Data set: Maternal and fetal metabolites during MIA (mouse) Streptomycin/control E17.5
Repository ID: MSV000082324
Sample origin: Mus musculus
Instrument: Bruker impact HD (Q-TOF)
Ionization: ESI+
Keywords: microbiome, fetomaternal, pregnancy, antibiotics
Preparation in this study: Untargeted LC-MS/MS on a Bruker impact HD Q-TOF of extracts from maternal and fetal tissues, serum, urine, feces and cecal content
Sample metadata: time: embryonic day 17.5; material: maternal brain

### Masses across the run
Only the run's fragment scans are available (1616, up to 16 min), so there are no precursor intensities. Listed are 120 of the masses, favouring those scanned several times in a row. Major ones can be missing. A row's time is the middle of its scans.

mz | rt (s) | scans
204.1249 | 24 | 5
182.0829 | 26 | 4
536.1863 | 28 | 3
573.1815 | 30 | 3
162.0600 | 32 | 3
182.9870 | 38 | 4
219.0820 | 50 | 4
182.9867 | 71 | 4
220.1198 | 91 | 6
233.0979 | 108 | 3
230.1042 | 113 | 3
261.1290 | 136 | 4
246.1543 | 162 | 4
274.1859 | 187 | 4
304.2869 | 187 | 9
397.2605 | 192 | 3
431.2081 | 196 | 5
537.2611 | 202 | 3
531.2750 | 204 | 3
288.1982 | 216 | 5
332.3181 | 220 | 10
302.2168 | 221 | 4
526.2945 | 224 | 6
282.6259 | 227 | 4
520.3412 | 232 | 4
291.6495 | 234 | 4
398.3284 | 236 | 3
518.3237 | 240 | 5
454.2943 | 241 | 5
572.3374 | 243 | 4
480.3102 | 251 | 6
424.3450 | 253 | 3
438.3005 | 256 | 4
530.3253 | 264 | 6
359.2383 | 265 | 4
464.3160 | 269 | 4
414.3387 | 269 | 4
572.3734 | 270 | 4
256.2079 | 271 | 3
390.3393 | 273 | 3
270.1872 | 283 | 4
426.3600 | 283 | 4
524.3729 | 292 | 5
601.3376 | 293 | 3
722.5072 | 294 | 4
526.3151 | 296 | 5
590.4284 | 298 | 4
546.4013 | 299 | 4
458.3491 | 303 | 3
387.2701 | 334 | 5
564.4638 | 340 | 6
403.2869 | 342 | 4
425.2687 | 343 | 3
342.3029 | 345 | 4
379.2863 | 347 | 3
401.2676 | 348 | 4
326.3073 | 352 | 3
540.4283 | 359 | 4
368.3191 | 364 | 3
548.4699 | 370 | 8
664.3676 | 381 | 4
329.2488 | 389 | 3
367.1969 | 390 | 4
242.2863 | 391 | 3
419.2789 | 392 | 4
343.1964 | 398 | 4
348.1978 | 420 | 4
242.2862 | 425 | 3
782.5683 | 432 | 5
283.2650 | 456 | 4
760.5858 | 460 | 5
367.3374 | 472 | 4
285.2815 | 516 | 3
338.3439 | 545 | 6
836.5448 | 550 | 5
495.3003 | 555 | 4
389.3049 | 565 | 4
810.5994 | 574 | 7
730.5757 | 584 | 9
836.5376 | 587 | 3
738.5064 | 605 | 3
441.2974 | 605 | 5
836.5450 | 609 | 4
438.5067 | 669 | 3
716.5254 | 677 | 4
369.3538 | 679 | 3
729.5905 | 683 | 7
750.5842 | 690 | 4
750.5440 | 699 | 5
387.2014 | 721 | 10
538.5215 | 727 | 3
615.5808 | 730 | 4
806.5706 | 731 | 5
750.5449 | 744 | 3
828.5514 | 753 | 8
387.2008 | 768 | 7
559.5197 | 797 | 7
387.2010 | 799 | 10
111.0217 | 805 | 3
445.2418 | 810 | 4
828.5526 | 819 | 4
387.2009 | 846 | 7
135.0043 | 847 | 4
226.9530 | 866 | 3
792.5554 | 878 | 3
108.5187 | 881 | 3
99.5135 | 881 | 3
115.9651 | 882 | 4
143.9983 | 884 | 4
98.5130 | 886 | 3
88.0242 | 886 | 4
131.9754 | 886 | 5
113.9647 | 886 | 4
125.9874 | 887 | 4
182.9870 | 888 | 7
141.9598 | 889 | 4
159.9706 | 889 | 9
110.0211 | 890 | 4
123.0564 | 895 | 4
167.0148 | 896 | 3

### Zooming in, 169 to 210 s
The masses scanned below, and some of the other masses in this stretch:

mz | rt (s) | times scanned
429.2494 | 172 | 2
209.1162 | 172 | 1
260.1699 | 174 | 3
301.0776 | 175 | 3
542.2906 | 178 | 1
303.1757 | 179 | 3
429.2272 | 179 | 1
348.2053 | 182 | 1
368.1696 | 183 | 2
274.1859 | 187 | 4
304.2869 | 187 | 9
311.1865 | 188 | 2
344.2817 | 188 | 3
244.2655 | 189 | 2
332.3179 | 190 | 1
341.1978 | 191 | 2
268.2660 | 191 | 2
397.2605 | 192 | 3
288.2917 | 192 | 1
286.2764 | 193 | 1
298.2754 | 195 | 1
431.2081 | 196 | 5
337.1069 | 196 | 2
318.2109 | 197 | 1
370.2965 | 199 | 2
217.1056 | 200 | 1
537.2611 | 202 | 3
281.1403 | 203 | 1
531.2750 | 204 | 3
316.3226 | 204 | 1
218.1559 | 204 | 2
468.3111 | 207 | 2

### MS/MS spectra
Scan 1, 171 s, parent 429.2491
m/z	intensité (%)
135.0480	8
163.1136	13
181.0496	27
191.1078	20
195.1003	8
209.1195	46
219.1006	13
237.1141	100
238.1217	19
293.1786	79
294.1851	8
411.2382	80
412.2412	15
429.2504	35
Ion C22H37O8+, likely [M+H]+ of C22H36O8; structure open. Estimated probability 0.87.
Assigned peaks: 163.1136 C11H15O+; 181.0496 C9H9O4+; 191.1078 C12H15O2+; 209.1195 C12H17O3+; 237.1141 C13H17O4+; 293.1786 C17H25O4+; 411.2382 C22H35O7+ (loss of H2O); 429.2504 C22H37O8+ (precursor)

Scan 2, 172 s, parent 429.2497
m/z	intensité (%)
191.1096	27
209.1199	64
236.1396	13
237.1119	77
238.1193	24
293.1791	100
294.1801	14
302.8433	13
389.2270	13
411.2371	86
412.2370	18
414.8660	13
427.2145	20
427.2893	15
Composition C22H37O8+; not identified further. This scan alone may not settle the call.

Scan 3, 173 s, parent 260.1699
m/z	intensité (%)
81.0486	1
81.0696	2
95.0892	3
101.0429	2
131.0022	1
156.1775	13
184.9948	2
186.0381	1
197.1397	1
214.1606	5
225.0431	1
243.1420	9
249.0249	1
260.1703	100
Formula: undetermined. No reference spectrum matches.

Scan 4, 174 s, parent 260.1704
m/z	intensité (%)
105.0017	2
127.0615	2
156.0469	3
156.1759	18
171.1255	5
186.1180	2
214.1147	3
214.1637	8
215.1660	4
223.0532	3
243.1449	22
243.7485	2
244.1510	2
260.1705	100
Neutral losses: NH3 to 243.1449. Candidate ion formulas, none certain: C13H26NO2S+, score 0.61. The first would be C13H25NO2S as [M+H]+. Under C13H26NO2S+: fragment formulas: 243.1449 C13H23O2S+, 214.1637 C12H24NS+, 156.1759 C10H22N+, 105.0017 C3H5O2S+. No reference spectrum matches.

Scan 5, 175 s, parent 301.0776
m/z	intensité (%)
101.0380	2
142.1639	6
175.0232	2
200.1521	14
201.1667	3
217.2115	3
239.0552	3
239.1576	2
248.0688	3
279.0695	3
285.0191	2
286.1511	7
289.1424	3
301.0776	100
Tentative composition C18H15NaOP+. Another ion of the same compound would help confirm this.

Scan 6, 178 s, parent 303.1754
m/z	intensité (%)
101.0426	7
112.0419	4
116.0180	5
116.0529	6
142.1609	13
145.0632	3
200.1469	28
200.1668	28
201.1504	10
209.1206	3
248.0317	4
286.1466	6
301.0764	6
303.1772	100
Candidate ion formulas, none certain: C14H27N2O3S+, score 0.66. The first would be C14H26N2O3S as [M+H]+. Under C14H27N2O3S+: assigned ions: 200.1668 C11H22NO2+, 200.1469 C11H22NS+, 145.0632 C5H9N2O3+, 142.1609 C9H20N+, 116.0529 C5H10NS+, 116.0180 C4H6NOS+, 101.0426 C5H9S+. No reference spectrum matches.

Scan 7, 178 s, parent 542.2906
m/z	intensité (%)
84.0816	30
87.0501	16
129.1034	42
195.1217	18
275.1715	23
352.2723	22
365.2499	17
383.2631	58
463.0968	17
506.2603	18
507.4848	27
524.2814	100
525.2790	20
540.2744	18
Neutral losses: H2O to 524.2814. Fragments with one fitting formula: 84.0816 C5H10N+. Commonly read as 84.0816 (lysine or pipecolate immonium), though other structures fit. Candidate ion formulas, none certain: C26H44N3O7S+, score 0.12. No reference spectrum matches.

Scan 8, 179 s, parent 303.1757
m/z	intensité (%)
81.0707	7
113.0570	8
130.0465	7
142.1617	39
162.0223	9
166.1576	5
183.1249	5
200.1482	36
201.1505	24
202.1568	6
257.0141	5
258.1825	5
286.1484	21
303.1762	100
Fragments with one fitting formula: 81.0707 C6H9+. Formula: undetermined. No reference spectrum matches.

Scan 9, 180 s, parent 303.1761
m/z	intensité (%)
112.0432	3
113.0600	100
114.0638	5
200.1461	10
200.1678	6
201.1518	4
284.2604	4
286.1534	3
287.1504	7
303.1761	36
Candidate ion formulas, none certain: C14H27N2O3S+, score 0.38. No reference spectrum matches.

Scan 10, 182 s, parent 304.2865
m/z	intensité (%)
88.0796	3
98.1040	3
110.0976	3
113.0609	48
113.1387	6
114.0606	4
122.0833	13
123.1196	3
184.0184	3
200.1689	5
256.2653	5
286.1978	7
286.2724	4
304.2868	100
Tentative composition C17H38NO3+. This scan alone may not settle the call. Estimated probability 0.78.
Assigned peaks: 110.0976 C7H12N+; 113.0609 C6H9O2+; 122.0833 C4H12NO3+; 256.2653 C16H34NO+ (loss of CH4O2); 304.2868 C17H38NO3+ (precursor)

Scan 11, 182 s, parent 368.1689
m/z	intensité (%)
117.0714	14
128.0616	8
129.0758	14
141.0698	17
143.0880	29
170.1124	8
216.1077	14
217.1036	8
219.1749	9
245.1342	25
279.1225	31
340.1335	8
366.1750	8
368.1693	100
Fragments with one fitting formula: 117.0714 C9H9+. Candidate ion formulas, none certain: C22H26NO2S+, score 0.30. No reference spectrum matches.

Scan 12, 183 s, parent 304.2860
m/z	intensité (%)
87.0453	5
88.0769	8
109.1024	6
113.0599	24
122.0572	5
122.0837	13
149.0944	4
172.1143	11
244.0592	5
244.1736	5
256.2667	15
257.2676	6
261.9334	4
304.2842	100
Tentative composition C17H38NO3+.

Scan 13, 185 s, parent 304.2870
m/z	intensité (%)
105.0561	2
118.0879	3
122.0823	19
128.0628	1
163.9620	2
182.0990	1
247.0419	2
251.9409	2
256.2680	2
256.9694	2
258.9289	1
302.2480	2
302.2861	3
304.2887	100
Tentative composition C17H38NO3+. This scan alone may not settle the call. Estimated probability 0.88.
Assigned peaks: 105.0561 C4H9O3+; 118.0879 C5H12NO2+; 122.0823 C4H12NO3+; 304.2887 C17H38NO3+ (precursor)

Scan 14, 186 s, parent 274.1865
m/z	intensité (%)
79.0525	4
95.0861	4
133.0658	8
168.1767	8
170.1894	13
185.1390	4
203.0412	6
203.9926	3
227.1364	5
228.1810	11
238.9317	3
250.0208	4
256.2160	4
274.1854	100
Neutral losses: CH2O2 to 228.1810. Fragments with one fitting formula: 168.1767 C11H22N+, 95.0861 C7H11+. Formula: undetermined. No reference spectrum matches.

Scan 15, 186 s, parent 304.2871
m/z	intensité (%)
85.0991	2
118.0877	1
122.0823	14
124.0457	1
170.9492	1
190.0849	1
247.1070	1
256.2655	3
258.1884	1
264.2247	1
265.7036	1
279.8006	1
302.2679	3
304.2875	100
Tentative composition C17H38NO3+. This scan alone may not settle the call. Estimated probability 0.88.
Assigned peaks: 118.0877 C5H12NO2+; 122.0823 C4H12NO3+; 256.2655 C16H34NO+ (loss of CH4O2); 304.2875 C17H38NO3+ (precursor)

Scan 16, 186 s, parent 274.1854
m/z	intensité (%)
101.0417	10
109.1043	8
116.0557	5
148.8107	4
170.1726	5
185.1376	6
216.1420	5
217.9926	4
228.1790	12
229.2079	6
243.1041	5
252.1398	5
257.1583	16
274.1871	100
Candidate ion formulas, none certain: C14H28NO2S+, score 0.40. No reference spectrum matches.

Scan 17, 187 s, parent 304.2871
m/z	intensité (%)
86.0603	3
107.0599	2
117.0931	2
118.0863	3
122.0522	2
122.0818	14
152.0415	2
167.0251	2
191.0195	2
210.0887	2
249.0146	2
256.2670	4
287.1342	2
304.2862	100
Tentative composition C17H38NO3+. This scan alone may not settle the call. Estimated probability 0.88.
Assigned peaks: 86.0603 C4H8NO+; 117.0931 C6H13O2+; 118.0863 C5H12NO2+; 122.0818 C4H12NO3+; 256.2670 C16H34NO+ (loss of CH4O2); 304.2862 C17H38NO3+ (precursor)

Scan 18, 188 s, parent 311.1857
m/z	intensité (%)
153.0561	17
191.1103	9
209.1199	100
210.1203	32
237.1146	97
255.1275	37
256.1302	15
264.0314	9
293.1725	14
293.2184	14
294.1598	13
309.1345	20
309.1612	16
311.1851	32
Tentative composition C17H27O5+. Estimated probability 0.55.
Assigned peaks: 153.0561 C8H9O3+; 209.1199 C12H17O3+; 237.1146 C13H17O4+ (loss of C4H10O); 311.1851 C17H27O5+ (precursor)

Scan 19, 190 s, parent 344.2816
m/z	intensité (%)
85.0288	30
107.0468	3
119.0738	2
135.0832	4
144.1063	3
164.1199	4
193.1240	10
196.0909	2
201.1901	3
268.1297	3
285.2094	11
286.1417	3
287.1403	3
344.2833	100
Composition C19H38NO4+; not identified further. Estimated probability 0.97. Likely class: Fatty Acyls.
Assigned peaks: 85.0288 C4H5O2+; 285.2094 C16H29O4+ (loss of C3H9N); 344.2833 C19H38NO4+ (precursor)

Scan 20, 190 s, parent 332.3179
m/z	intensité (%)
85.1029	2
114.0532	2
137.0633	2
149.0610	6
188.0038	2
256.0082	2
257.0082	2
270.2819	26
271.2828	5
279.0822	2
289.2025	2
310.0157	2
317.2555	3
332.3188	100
Ion C19H42NO3+, likely [M+H]+ of C19H41NO3; structure open. This scan alone may not settle the call. Estimated probability 0.78.
Assigned peaks: 85.1029 C6H13+; 270.2819 C17H36NO+ (loss of C2H6O2); 332.3188 C19H42NO3+ (precursor)
Structure candidates for C19H41NO3 [M+H]+, most likely first: 14% CCCCCCCCCCCCCN(CCO)CCOCCO (in silico); 86% none of these

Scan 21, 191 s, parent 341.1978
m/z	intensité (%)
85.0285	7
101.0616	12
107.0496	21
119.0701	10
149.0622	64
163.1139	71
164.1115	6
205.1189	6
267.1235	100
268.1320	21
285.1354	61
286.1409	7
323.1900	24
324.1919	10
Composition C18H29O6+; not identified further. Estimated probability 1.00.
Assigned peaks: 85.0285 C4H5O2+; 101.0616 C5H9O2+; 107.0496 C7H7O+; 119.0701 C5H11O3+; 149.0622 C9H9O2+; 163.1139 C11H15O+; 267.1235 C14H19O5+ (loss of C4H10O); 285.1354 C14H21O6+ (loss of C4H8); 323.1900 C18H27O5+ (loss of H2O)

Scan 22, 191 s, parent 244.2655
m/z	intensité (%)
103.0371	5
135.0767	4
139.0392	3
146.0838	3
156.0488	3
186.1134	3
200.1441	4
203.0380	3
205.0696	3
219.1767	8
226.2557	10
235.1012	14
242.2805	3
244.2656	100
Tentative composition C15H34NO+. This scan alone may not settle the call.

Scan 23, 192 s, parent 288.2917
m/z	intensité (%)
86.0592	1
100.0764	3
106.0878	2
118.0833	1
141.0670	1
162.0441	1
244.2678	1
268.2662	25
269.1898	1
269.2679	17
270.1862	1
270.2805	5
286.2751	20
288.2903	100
Composition C17H38NO2+; not identified further.

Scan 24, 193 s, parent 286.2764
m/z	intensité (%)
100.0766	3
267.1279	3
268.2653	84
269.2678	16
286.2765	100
Ion C17H36NO2+, likely [M+H]+ of C17H35NO2; structure open. Estimated probability 0.91.
Assigned peaks: 268.2653 C17H34NO+ (loss of H2O); 286.2765 C17H36NO2+ (precursor)

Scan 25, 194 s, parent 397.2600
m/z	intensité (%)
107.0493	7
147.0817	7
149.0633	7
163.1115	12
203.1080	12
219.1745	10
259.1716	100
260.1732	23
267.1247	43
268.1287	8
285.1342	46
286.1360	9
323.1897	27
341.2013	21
Tentative composition C22H37O6+. This scan alone may not settle the call. Estimated probability 0.88.
Assigned peaks: 107.0493 C7H7O+; 147.0817 C10H11O+; 203.1080 C13H15O2+; 219.1745 C15H23O+; 267.1247 C14H19O5+; 285.1342 C14H21O6+; 323.1897 C18H27O5+ (loss of C4H10O); 341.2013 C18H29O6+ (loss of C4H8)

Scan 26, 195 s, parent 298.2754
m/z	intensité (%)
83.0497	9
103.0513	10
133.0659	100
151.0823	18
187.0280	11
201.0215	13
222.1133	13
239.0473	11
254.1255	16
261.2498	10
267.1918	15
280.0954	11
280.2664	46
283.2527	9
Ion C18H36NO2+, likely [M+H]+ of C18H35NO2; structure open.

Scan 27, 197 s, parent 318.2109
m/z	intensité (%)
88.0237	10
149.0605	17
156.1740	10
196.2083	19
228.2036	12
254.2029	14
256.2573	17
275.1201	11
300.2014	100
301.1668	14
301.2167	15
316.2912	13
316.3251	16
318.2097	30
Tentative composition C16H32NO3S+. This scan alone may not settle the call. Estimated probability 0.79.
Assigned peaks: 88.0237 C3H6NS+; 149.0605 C9H9O2+; 196.2083 C13H26N+; 300.2014 C16H30NO2S+ (loss of H2O); 318.2097 C16H32NO3S+ (precursor)

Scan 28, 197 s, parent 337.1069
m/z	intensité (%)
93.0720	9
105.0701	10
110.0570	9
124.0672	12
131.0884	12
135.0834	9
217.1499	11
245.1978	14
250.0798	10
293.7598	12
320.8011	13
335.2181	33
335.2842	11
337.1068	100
Fragments with one fitting formula: 93.0720 C7H9+. Formula: undetermined. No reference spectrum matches.

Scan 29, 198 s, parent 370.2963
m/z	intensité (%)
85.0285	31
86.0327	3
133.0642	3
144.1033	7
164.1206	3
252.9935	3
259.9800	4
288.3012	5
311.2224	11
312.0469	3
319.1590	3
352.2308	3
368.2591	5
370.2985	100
acylcarnitine; CAR 14:1; C21H39NO4; [M+H]+.
Assigned peaks: 85.0285 C4H5O2+; 144.1033 C7H14NO2+; 311.2224 C18H31O4+ (loss of C3H9N); 370.2985 C21H40NO4+ (precursor)

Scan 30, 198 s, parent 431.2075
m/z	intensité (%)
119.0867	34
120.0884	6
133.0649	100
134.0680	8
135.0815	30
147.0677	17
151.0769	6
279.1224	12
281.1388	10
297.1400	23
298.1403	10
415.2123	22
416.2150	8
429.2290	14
Ion C24H31O7+, likely [M+H]+ of C24H30O7; structure open. Estimated probability 0.89.
Assigned peaks: 119.0867 C9H11+; 133.0649 C9H9O+; 135.0815 C9H11O+; 147.0677 C6H11O4+; 151.0769 C9H11O2+; 281.1388 C15H21O5+

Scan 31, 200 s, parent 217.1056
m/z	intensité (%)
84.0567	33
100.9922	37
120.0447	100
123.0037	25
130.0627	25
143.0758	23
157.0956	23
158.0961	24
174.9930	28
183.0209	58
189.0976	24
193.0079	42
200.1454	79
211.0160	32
Formula: undetermined. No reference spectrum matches.

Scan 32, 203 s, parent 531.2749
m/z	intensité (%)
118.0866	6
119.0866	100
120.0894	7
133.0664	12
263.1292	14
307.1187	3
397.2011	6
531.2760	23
Candidate ion formulas, none certain: C29H40KN4O3+, score 0.64. The first would be C29H40N4O3 as [M+K]+. Under C29H40KN4O3+: fragments: 397.2011 C20H30KN4O2+, 133.0664 C9H9O+, 119.0866 C9H11+, 118.0866 C5H12NO2+. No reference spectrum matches.

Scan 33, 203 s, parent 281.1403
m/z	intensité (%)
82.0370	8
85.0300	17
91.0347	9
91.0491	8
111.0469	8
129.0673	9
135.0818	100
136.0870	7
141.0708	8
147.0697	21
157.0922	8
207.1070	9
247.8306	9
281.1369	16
Composition C15H21O5+; not identified further. This scan alone may not settle the call. Estimated probability 0.97.
Assigned peaks: 85.0300 C4H5O2+; 135.0818 C9H11O+; 141.0708 C11H9+
Structure candidates for C15H22O6 [M+H-H2O]+, most likely first: 9% Cc1ccc(C2OC(CO)C(O)C(C(O)CO)O2)cc1C; 5% Cc1ccc(C2OCC(O)C(C(O)C(O)CO)O2)cc1C; 86% none of these

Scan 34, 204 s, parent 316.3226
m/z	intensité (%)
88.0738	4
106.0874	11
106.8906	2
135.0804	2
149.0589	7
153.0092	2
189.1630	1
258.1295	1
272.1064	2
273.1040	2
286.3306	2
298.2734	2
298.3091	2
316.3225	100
Tentative composition C19H42NO2+.

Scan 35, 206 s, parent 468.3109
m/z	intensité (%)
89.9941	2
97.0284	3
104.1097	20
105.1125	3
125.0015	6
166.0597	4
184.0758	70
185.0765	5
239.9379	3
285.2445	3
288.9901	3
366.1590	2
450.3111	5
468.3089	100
Composition C22H47NO7P+; not identified further. Estimated probability 0.91. Likely class: Glycerophospholipids.
Assigned peaks: 125.0015 C2H6O4P+; 468.3089 C22H47NO7P+ (precursor)

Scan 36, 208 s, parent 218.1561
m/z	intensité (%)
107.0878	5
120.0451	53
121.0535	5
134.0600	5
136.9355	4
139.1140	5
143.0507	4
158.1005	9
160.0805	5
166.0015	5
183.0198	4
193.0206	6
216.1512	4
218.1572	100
Ion C14H20NO+, likely [M+H]+ of C14H19NO; structure open. This scan alone may not settle the call. Estimated probability 0.70.
Assigned peaks: 107.0878 C8H11+; 120.0451 C7H6NO+ (loss of C7H14); 134.0600 C8H8NO+ (loss of C6H12); 139.1140 C9H15O+ (loss of C5H5N); 218.1572 C14H20NO+ (precursor)

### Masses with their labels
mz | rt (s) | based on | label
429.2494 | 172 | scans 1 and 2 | probably C22H36O8 [M+H]+
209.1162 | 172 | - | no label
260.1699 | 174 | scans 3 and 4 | no label
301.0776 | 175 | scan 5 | tentatively C18H15NaOP+
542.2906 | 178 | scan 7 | no label
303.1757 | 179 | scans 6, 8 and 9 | no label
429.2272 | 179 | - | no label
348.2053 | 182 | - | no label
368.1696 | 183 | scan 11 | no label
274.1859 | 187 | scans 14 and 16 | no label
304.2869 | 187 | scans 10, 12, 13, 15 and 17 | tentatively C17H38NO3+
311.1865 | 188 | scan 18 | tentatively C17H27O5+
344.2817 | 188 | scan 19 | C19H38NO4+
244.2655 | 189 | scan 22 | tentatively C15H34NO+
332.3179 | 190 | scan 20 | probably C19H41NO3 [M+H]+
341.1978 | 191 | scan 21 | C18H29O6+
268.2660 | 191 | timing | probably [M+H-H2O]+ of the molecule that gives 286.2764 (C17H35NO2)
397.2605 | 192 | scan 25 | tentatively C22H37O6+
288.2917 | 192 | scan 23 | probably C17H38NO2+
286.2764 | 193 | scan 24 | probably C17H35NO2 [M+H]+
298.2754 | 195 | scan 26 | probably C18H35NO2 [M+H]+
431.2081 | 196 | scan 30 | probably C24H30O7 [M+H]+
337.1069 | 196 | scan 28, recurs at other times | no label (perhaps background, or a peak's tail)
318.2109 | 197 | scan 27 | tentatively C16H32NO3S+
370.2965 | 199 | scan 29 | CAR 14:1, C21H39NO4 [M+H]+
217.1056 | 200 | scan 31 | no label
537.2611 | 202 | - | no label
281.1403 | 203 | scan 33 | probably C15H21O5+
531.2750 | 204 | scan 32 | no label
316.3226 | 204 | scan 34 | tentatively C19H42NO2+
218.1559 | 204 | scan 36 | probably C14H19NO [M+H]+
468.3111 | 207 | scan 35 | C22H47NO7P+

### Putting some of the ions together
- At 193 s, 2 masses probably come from one molecule, C17H35NO2: 286.2764 [M+H]+ and 268.2660 [M+H-H2O]+.